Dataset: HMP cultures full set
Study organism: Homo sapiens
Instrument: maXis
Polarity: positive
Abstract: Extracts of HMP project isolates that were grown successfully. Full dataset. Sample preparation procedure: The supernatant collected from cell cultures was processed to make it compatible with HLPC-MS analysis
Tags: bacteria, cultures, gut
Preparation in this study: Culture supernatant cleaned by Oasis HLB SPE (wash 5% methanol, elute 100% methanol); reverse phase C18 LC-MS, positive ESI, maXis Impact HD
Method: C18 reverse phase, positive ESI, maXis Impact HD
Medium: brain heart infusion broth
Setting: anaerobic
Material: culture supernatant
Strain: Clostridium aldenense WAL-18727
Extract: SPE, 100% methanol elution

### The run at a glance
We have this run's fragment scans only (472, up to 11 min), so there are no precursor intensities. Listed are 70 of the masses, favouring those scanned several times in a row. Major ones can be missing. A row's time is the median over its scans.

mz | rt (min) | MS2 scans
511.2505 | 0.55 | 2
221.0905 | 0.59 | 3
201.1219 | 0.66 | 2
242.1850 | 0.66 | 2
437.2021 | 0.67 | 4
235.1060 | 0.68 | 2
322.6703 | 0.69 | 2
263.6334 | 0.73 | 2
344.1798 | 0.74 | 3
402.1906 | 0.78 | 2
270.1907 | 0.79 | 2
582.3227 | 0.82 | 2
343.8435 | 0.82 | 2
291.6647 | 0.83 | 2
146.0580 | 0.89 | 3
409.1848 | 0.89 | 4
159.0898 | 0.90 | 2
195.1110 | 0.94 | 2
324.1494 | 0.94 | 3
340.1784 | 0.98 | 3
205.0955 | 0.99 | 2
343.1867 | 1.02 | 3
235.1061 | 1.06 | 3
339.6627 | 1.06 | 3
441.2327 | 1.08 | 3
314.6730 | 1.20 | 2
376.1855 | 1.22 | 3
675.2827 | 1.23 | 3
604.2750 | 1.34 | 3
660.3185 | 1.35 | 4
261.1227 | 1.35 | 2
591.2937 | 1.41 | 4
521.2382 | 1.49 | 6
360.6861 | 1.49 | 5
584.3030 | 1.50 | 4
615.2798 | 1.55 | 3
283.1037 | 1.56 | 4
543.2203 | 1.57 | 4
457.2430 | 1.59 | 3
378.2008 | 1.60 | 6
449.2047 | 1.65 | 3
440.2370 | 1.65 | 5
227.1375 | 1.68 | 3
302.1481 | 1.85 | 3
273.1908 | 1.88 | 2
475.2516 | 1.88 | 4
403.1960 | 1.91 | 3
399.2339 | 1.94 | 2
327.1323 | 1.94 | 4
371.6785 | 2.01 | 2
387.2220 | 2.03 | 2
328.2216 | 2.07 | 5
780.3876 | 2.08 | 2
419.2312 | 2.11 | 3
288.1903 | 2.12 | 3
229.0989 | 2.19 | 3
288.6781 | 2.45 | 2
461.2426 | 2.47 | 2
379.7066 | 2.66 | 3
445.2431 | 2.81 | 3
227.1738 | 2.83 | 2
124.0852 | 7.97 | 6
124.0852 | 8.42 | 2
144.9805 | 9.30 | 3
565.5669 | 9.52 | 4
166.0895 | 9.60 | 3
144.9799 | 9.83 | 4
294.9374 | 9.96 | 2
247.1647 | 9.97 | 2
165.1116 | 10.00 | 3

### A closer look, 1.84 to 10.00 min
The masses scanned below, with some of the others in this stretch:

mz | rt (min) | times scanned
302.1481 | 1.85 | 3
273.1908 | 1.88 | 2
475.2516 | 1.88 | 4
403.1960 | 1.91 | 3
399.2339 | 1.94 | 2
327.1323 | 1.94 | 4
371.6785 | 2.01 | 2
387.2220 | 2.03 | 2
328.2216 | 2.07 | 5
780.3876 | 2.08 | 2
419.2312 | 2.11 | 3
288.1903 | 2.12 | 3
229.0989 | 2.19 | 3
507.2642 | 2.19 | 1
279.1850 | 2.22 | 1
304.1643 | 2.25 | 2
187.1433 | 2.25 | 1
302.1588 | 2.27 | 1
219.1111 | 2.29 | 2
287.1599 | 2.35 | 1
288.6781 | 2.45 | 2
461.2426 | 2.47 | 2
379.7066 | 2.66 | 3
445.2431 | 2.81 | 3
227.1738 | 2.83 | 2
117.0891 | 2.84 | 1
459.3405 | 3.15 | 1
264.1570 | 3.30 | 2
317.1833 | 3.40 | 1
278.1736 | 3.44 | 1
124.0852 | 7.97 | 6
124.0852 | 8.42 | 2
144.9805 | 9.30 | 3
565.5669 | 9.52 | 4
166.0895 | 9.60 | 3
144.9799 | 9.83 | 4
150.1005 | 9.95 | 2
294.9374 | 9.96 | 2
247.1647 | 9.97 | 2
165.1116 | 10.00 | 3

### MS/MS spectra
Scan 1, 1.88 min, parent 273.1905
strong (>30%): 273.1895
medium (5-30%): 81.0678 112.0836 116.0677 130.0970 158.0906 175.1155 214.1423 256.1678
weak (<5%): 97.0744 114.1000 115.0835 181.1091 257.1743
Ion C12H25N4O3+, likely [M+H]+ of C12H24N4O3; structure open.

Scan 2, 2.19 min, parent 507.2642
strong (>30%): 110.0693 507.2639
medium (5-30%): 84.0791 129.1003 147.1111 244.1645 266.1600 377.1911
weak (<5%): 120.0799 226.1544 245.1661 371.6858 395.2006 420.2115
By mass alone: 147.1111 C6H15N2O2+. Formula: undetermined. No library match.

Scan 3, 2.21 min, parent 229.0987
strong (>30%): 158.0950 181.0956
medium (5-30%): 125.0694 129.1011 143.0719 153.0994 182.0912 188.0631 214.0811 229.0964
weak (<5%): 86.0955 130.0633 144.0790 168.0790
Ion C10H17N2O2S+, likely [M+H]+ of C10H16N2O2S; structure open. This scan alone may not settle the call.
Structure candidates for C10H16N2O2S [M+H]+, most likely first:
cyclo(methionylpropyl), CSCCC1NC(=O)C2CCCN2C1=O (0.18)
something else (0.82)
Fragment ions:
m/z 86.0955 C5H12N+
m/z 125.0694 C6H9N2O+
m/z 129.1011 C6H13N2O+
m/z 143.0719 C10H9N+•
m/z 181.0956 C9H13N2O2+

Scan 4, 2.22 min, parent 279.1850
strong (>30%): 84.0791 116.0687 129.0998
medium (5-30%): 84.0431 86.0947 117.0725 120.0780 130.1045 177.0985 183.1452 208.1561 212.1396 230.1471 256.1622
Best ion formula, uncertain: C19H23N2+. This scan alone may not settle the call. Some main peaks are unassigned, so the spectrum may be mixed.

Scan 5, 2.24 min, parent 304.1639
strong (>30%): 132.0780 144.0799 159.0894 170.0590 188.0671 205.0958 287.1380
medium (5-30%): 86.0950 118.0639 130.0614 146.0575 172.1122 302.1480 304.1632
Tentatively tryptophylvaline, CC(C)C(NC(=O)C(N)Cc1c[nH]c2ccccc12)C(=O)O or a related isomer (C16H21N3O3, [M+H]+). Class: Carboxylic acids and derivatives.
Fragment ions:
m/z 86.0950 C5H12N+
m/z 118.0639 C8H8N+
m/z 130.0614 C4H8N3O2+
m/z 144.0799 C10H10N+
m/z 170.0590 C11H8NO+
m/z 172.1122 C12H14N+
m/z 205.0958 C11H13N2O2+
m/z 287.1380 C16H19N2O3+
m/z 304.1632 C16H22N3O3+ precursor

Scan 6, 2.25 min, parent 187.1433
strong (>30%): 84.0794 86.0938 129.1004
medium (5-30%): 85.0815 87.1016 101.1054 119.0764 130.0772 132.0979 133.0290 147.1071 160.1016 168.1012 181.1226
Ion formula C9H19N2O2+; adduct and structure open. This scan alone may not settle the call. Some main peaks are unassigned, so the spectrum may be mixed.

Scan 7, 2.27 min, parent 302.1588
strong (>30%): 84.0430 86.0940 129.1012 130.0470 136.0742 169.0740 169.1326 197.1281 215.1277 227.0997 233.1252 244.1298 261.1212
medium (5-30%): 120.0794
Formula: undetermined. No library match.

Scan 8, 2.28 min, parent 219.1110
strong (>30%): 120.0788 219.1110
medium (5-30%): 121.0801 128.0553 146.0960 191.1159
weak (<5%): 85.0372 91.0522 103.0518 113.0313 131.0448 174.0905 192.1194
Ion formula C12H15N2O2+; adduct and structure open. This scan alone may not settle the call. Some main peaks are unassigned, so the spectrum may be mixed.

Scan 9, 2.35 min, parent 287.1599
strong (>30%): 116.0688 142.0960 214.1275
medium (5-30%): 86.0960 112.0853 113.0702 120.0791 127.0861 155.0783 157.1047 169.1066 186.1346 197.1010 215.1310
Best ion formula, uncertain: C13H23N2O5+. This spectrum alone may not be enough to confirm it.

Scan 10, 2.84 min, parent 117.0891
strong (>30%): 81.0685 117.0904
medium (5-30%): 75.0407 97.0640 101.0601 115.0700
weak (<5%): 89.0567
Neutral losses: 2 H2O to 81.0685. Formula: undetermined. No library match.

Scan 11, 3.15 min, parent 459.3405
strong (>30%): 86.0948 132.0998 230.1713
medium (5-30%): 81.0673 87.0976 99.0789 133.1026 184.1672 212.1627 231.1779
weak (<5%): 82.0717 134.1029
Best ion formula, uncertain: C24H47N2O6+. Another ion of the same compound would help confirm this. Some main peaks are unassigned, so the spectrum may be mixed.

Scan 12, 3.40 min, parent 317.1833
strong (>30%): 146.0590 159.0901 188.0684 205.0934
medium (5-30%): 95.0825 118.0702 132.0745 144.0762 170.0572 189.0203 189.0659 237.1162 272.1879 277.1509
Formula: undetermined. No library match.

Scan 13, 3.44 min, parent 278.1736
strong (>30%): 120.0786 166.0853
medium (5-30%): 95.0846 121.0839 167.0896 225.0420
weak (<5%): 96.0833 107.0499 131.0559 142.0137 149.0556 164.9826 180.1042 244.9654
Formula candidates: C16H24NO3+, score 0.52. The first would be C16H23NO3 as [M+H]+. If C16H24NO3+: fragments: 166.0853 C9H12NO2+, 107.0499 C7H7O+, 95.0846 C7H11+. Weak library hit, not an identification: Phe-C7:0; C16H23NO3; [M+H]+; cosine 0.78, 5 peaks.

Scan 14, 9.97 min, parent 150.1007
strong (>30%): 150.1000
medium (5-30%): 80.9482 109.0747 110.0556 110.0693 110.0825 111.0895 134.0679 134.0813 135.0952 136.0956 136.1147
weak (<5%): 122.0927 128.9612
By mass alone: 134.0813 C5H12NO3+. Formula: undetermined. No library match.

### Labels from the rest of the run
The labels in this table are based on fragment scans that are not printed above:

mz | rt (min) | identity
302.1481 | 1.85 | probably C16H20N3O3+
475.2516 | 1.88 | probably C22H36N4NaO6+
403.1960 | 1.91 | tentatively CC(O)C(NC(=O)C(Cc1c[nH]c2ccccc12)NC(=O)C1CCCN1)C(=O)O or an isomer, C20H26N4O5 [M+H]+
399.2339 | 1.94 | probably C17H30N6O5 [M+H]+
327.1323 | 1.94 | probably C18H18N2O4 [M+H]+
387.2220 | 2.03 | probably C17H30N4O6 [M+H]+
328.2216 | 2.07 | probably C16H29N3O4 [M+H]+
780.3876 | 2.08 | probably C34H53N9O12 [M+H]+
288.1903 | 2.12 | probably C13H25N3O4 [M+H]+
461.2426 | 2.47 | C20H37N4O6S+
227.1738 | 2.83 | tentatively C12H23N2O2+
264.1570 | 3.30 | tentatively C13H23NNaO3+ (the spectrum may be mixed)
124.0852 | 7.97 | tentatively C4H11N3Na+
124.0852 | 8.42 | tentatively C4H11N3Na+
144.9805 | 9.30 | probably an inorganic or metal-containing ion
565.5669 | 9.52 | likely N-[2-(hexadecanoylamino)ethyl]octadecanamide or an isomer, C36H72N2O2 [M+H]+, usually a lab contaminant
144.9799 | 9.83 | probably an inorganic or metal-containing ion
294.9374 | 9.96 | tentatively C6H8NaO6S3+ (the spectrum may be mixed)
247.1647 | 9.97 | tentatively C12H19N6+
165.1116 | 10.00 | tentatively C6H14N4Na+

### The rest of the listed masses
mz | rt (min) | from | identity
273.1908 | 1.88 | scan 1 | probably C12H24N4O3 [M+H]+
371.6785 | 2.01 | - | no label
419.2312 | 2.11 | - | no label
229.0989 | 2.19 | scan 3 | probably C10H16N2O2S [M+H]+
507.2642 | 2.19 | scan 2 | no label
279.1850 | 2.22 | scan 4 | tentatively C19H23N2+ (the spectrum may be mixed)
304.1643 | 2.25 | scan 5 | tentatively tryptophylvaline or an isomer, C16H21N3O3 [M+H]+
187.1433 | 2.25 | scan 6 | probably C9H19N2O2+ (the spectrum may be mixed)
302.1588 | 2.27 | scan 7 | no label
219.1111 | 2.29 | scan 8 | probably C12H15N2O2+ (the spectrum may be mixed)
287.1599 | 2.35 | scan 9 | tentatively C13H23N2O5+
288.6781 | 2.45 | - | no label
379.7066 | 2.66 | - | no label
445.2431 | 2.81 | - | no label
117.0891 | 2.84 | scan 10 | no label
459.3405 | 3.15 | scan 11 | tentatively C24H47N2O6+ (the spectrum may be mixed)
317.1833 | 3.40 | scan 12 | no label
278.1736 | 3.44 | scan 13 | no label
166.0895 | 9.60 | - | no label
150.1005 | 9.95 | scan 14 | no label